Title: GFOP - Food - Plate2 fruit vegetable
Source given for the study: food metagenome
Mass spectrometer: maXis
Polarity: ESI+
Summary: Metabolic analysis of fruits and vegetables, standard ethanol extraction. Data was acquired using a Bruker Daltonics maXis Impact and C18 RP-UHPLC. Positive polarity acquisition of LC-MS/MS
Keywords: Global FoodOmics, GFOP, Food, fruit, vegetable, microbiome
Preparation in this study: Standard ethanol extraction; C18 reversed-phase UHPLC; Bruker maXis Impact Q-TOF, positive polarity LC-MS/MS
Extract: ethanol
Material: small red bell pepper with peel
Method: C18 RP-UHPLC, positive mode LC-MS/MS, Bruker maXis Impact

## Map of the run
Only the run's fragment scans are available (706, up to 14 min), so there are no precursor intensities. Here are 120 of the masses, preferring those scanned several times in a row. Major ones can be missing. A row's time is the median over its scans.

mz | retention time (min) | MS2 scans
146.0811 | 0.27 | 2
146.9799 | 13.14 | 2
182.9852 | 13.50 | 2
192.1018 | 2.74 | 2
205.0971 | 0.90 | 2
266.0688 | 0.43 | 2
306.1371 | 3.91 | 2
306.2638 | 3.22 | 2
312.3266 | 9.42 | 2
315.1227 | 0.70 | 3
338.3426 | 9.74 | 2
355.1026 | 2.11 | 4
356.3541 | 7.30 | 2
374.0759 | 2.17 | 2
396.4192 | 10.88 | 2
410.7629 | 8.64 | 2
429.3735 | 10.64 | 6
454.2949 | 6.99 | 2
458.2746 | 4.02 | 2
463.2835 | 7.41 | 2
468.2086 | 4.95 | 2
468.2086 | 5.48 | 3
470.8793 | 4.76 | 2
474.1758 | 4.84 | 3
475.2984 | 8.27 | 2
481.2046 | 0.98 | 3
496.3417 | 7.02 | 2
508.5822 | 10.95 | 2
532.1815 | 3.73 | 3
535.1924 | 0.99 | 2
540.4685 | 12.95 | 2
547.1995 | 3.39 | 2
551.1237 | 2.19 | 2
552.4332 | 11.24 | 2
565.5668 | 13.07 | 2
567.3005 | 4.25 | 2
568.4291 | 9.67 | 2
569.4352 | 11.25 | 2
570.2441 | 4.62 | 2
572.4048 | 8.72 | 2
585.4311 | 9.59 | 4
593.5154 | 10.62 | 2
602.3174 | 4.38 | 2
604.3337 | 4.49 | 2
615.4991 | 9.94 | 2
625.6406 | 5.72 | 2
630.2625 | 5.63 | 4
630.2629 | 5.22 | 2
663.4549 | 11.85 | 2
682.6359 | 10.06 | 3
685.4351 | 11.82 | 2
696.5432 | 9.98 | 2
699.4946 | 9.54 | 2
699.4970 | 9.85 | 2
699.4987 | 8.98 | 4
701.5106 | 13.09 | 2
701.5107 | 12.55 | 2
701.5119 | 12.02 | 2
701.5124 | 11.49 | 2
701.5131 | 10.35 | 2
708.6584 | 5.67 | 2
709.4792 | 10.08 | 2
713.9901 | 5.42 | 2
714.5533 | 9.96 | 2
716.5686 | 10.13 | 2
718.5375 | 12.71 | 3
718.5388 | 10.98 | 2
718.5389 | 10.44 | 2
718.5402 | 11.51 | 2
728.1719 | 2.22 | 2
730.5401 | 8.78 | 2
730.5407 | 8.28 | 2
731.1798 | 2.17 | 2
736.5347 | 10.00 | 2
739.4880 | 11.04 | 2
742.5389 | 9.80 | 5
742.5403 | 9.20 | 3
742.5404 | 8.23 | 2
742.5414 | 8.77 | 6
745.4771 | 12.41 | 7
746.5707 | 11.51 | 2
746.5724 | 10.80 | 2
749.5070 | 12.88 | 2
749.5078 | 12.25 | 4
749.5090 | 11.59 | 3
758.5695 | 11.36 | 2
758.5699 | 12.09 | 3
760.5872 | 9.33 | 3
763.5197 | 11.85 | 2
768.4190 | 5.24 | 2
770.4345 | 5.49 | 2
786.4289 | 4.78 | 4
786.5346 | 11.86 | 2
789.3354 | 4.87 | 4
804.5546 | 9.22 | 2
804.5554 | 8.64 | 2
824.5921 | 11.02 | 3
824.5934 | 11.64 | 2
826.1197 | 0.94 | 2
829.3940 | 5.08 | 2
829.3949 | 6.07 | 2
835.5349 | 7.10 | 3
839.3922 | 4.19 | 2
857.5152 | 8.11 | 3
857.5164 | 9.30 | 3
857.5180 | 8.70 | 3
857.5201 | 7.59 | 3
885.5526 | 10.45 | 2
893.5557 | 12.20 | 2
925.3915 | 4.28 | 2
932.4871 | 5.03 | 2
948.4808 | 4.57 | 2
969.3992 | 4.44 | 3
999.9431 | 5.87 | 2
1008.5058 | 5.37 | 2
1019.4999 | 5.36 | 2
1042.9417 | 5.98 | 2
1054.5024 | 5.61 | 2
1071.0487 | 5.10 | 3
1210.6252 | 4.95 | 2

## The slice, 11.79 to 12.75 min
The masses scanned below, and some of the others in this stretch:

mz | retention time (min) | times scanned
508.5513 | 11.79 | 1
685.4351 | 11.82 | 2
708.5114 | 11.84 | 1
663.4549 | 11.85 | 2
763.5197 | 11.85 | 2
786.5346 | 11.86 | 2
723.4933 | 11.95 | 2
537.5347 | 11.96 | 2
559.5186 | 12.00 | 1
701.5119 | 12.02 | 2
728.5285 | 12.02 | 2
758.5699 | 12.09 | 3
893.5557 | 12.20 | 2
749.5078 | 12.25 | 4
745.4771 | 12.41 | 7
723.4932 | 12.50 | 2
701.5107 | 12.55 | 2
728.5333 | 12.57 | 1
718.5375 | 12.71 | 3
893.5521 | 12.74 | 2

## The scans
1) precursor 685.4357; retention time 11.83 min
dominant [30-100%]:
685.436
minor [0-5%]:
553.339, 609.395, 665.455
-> Best ion formula, uncertain: C42H63NaO4P+. Another ion of the same compound would help confirm this.

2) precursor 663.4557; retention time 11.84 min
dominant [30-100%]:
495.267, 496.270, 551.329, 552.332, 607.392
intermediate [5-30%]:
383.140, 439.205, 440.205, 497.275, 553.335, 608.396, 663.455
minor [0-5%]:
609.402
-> C42H63O4P, seen as [M+H]+. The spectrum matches Tris(2,4-di-tert-butylphenyl)phosphate, CC(C)(C)c1ccc(OP(=O)(Oc2ccc(C(C)(C)C)cc2C(C)(C)C)Oc2ccc(C(C)(C)C)cc2C(C)(C)C)c(C(C)(C)C)c1 (MSI level 2).
Fragment ions: 663.455 C42H64O4P+ precursor | 607.392 C38H56O4P+ (loss of C4H8) | 551.329 C34H48O4P+ | 495.267 C30H40O4P+ | 439.205 C26H32O4P+ | 383.140 C22H24O4P+

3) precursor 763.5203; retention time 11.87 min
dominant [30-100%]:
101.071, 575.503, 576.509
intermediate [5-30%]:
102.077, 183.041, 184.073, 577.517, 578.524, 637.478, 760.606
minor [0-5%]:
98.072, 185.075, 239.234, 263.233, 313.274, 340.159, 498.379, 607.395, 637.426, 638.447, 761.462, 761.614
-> Best ion formula, uncertain: C42H77NaO8P+. Another ion of the same compound would help confirm this.
Fragment ions: 637.426 C36H62O7P+ | 313.274 C19H37O3+ | 263.233 C16H32NaO+

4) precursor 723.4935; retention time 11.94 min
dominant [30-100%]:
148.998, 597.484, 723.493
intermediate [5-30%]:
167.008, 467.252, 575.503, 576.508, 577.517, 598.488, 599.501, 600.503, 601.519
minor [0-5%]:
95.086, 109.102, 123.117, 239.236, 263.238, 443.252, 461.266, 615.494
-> Tentatively CCCCCC=CCC=CCCCCCCCC(=O)OCC(COP(=O)(O)OCC)OC(=O)CCCCCCCCCCCCCCC or a related isomer (C39H73O8P, [M+Na]+).
Fragment ions: 723.493 C39H73NaO8P+ precursor | 601.519 C37H70NaO4+ | 599.501 C37H68NaO4+ | 467.252 C23H41NaO6P+ | 443.252 C21H41NaO6P+ | 263.238 C18H31O+ | 167.008 C2H9NaO5P+ | 148.998 C2H7NaO4P+

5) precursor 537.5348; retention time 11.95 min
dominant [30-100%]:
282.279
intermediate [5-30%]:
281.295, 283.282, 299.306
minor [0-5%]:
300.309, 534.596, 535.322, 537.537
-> Tentatively N-[2-(hexadecanoylamino)ethyl]hexadecanamide, CCCCCCCCCCCCCCCC(=O)NCCNC(=O)CCCCCCCCCCCCCCC or a related isomer (C34H68N2O2, [M+H]+). Likely class: Fatty Acyls.
Fragment ions: 537.537 C34H69N2O2+ precursor | 299.306 C18H39N2O+ | 282.279 C18H36NO+ | 281.295 C18H37N2+

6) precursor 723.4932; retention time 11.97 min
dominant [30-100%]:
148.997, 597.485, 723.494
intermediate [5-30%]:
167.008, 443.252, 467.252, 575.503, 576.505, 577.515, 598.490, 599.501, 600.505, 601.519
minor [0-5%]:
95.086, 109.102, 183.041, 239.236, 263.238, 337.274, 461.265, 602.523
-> Tentatively CCCCCC=CCC=CCCCCCCCC(=O)OCC(COP(=O)(O)OCC)OC(=O)CCCCCCCCCCCCCCC or a related isomer (C39H73O8P, [M+Na]+).
Fragment ions: 723.494 C39H73NaO8P+ precursor | 601.519 C37H70NaO4+ | 599.501 C37H68NaO4+ | 467.252 C23H41NaO6P+ | 443.252 C21H41NaO6P+ | 337.274 C21H37O3+ | 263.238 C18H31O+ | 167.008 C2H9NaO5P+ | 148.997 C2H7NaO4P+

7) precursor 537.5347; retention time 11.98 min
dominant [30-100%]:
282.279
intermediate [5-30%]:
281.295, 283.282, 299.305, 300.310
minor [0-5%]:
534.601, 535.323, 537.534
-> Tentatively N-[2-(hexadecanoylamino)ethyl]hexadecanamide, CCCCCCCCCCCCCCCC(=O)NCCNC(=O)CCCCCCCCCCCCCCC or a related isomer (C34H68N2O2, [M+H]+). Likely class: Fatty Acyls.
Fragment ions: 537.534 C34H69N2O2+ precursor | 299.305 C18H39N2O+ | 282.279 C18H36NO+ | 281.295 C18H37N2+

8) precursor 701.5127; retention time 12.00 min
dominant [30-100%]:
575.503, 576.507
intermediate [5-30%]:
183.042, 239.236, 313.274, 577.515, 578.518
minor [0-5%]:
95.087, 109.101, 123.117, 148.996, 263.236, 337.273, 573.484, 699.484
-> Tentatively 1-palmitoyl-2-linoleoyl-glycero-3-phosphoethanol, CCCCCC=CCC=CCCCCCCCC(=O)OC(COC(=O)CCCCCCCCCCCCCCC)COP(=O)(O)OCC or a related isomer (C39H73O8P, [M+H]+).
Fragment ions: 575.503 C37H67O4+ | 337.273 C21H37O3+ | 313.274 C19H37O3+ | 263.236 C18H31O+ | 239.236 C16H31O+ | 183.042 C5H12O5P+ | 109.101 C8H13+

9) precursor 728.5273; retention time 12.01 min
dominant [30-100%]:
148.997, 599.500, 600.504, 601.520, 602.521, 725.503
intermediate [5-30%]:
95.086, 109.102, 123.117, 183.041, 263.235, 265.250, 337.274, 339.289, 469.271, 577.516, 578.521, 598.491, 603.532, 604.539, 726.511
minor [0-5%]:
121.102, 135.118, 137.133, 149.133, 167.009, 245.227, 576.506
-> Small ions: 123.117 C9H15+, 109.102 C8H13+, 95.086 C7H11+.

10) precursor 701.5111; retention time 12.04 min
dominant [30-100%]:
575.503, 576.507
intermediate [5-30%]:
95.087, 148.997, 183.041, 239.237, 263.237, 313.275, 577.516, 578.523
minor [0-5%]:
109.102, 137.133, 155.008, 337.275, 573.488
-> Tentatively 1-palmitoyl-2-linoleoyl-glycero-3-phosphoethanol, CCCCCC=CCC=CCCCCCCCC(=O)OC(COC(=O)CCCCCCCCCCCCCCC)COP(=O)(O)OCC or a related isomer (C39H73O8P, [M+H]+).
Fragment ions: 577.516 C37H69O4+ | 575.503 C37H67O4+ | 337.275 C21H37O3+ | 313.275 C19H37O3+ | 263.237 C18H31O+ | 239.237 C16H31O+ | 183.041 C5H12O5P+ | 95.087 C7H11+

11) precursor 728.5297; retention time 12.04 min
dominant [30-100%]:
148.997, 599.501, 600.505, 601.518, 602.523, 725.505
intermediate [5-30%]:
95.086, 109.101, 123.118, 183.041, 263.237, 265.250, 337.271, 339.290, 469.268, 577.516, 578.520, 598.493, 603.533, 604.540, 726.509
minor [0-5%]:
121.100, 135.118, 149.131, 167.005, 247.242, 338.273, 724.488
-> Small ions: 123.118 C9H15+, 109.101 C8H13+, 95.086 C7H11+.

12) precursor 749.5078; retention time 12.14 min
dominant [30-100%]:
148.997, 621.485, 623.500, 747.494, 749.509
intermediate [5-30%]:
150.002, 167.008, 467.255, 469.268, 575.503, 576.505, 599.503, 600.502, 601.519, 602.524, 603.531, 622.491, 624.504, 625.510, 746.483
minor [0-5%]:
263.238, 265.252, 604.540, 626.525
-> C41H75NaO8P+; most likely C41H75O8P as [M+Na]+. No structure assigned.
Fragment ions: 749.509 C41H75NaO8P+ precursor | 469.268 C23H43NaO6P+ | 263.238 C18H31O+ | 167.008 C2H9NaO5P+ | 148.997 C2H7NaO4P+

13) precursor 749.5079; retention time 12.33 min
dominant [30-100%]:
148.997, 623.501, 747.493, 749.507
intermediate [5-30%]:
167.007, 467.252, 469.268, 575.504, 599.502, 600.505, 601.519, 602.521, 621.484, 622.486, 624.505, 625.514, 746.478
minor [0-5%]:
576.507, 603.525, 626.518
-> C41H75NaO8P+; most likely C41H75O8P as [M+Na]+. No structure assigned.
Fragment ions: 749.507 C41H75NaO8P+ precursor | 469.268 C23H43NaO6P+ | 467.252 C23H41NaO6P+ | 167.007 C2H9NaO5P+ | 148.997 C2H7NaO4P+

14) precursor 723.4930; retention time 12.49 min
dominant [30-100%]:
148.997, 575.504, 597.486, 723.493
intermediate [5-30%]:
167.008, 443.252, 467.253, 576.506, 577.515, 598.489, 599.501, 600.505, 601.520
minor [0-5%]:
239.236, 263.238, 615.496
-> Tentatively CCCCCC=CCC=CCCCCCCCC(=O)OCC(COP(=O)(O)OCC)OC(=O)CCCCCCCCCCCCCCC or a related isomer (C39H73O8P, [M+Na]+).
Fragment ions: 723.493 C39H73NaO8P+ precursor | 601.520 C37H70NaO4+ | 599.501 C37H68NaO4+ | 467.253 C23H41NaO6P+ | 443.252 C21H41NaO6P+ | 167.008 C2H9NaO5P+ | 148.997 C2H7NaO4P+

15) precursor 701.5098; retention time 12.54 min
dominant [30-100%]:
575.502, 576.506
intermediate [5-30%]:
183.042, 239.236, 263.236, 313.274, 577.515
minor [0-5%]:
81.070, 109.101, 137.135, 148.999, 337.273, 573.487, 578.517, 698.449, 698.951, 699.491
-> Tentatively 1-palmitoyl-2-linoleoyl-glycero-3-phosphoethanol, CCCCCC=CCC=CCCCCCCCC(=O)OC(COC(=O)CCCCCCCCCCCCCCC)COP(=O)(O)OCC or a related isomer (C39H73O8P, [M+H]+).
Fragment ions: 575.502 C37H67O4+ | 573.487 C37H65O4+ | 337.273 C21H37O3+ | 313.274 C19H37O3+ | 263.236 C18H31O+ | 239.236 C16H31O+ | 183.042 C5H12O5P+ | 109.101 C8H13+

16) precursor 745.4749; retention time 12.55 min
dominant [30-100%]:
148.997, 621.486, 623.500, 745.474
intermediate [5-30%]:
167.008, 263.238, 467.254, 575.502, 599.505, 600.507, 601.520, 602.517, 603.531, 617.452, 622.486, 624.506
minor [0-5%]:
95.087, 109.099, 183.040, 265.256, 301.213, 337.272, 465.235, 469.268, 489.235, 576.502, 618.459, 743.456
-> C41H71NaO8P+; most likely C41H71O8P as [M+Na]+. No structure assigned. This scan alone may not settle the call.
Fragment ions: 745.474 C41H71NaO8P+ precursor | 623.500 C39H68NaO4+ | 621.486 C39H66NaO4+ | 469.268 C23H43NaO6P+ | 301.213 C18H30NaO2+ | 263.238 C18H31O+ | 167.008 C2H9NaO5P+ | 148.997 C2H7NaO4P+

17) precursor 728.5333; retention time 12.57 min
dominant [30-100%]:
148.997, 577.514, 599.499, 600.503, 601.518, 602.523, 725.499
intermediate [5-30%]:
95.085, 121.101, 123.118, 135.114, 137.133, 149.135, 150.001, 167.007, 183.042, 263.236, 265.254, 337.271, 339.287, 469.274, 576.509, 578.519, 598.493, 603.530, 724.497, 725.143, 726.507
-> Small ions: 137.133 C10H17+, 95.085 C7H11+.

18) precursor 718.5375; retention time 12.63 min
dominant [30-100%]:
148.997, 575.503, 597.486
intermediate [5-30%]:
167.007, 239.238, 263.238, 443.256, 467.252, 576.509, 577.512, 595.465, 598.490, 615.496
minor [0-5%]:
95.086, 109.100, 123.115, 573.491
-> The ion is C39H77NO8P+. Likely class: Glycerophospholipids.
Fragment ions: 615.496 C39H67O5+ | 597.486 C32H70O7P+ | 575.503 C37H67O4+ | 573.491 C37H65O4+ | 263.238 C18H31O+ | 239.238 C16H31O+

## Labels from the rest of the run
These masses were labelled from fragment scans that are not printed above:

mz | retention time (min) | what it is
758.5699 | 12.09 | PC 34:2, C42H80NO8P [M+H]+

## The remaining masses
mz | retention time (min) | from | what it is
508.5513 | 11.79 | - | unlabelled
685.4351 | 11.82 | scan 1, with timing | probably [M+Na]+ of the molecule that gives 663.4549 (putatively Tris(2,4-di-tert-butylphenyl)phosphate), usually a lab contaminant
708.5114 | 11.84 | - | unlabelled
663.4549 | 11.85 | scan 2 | putatively Tris(2,4-di-tert-butylphenyl)phosphate, C42H63O4P [M+H]+, usually a lab contaminant
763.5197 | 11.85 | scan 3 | tentatively C42H77NaO8P+
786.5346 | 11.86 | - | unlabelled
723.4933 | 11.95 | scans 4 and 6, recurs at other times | tentatively CCCCCC=CCC=CCCCCCCCC(=O)OCC(COP(=O)(O)OCC)OC(=O)CCCCCCCCCCCCCCC or an isomer, C39H73O8P [M+Na]+ (perhaps background, or a peak's tail)
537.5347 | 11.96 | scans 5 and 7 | tentatively N-[2-(hexadecanoylamino)ethyl]hexadecanamide or an isomer, C34H68N2O2 [M+H]+, usually a lab contaminant
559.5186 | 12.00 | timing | probably [M+Na]+ of the molecule that gives 537.5347 (tentatively N-[2-(hexadecanoylamino)ethyl]hexadecanamide or an isomer), usually a lab contaminant
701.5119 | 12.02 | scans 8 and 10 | tentatively 1-palmitoyl-2-linoleoyl-glycero-3-phosphoethanol or an isomer, C39H73O8P [M+H]+
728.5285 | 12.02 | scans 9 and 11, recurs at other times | unlabelled (perhaps background, or a peak's tail)
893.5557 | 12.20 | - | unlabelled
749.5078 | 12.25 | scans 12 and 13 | probably C41H75O8P [M+Na]+
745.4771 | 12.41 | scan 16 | probably C41H71O8P [M+Na]+
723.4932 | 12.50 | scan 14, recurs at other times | tentatively CCCCCC=CCC=CCCCCCCCC(=O)OCC(COP(=O)(O)OCC)OC(=O)CCCCCCCCCCCCCCC or an isomer, C39H73O8P [M+Na]+ (perhaps background, or a peak's tail)
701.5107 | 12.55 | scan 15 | tentatively 1-palmitoyl-2-linoleoyl-glycero-3-phosphoethanol or an isomer, C39H73O8P [M+H]+
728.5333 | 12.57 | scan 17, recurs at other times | unlabelled (perhaps background, or a peak's tail)
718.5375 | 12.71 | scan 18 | C39H77NO8P+
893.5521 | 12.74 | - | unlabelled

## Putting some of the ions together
- At 11.85 min, 2 masses probably come from one molecule, putatively Tris(2,4-di-tert-butylphenyl)phosphate (C42H63O4P), usually a lab contaminant: 663.4549 [M+H]+ and 685.4351 [M+Na]+.
- At 11.96 min, 2 masses probably come from one molecule, tentatively N-[2-(hexadecanoylamino)ethyl]hexadecanamide or an isomer (C34H68N2O2), usually a lab contaminant: 537.5347 [M+H]+ and 559.5186 [M+Na]+.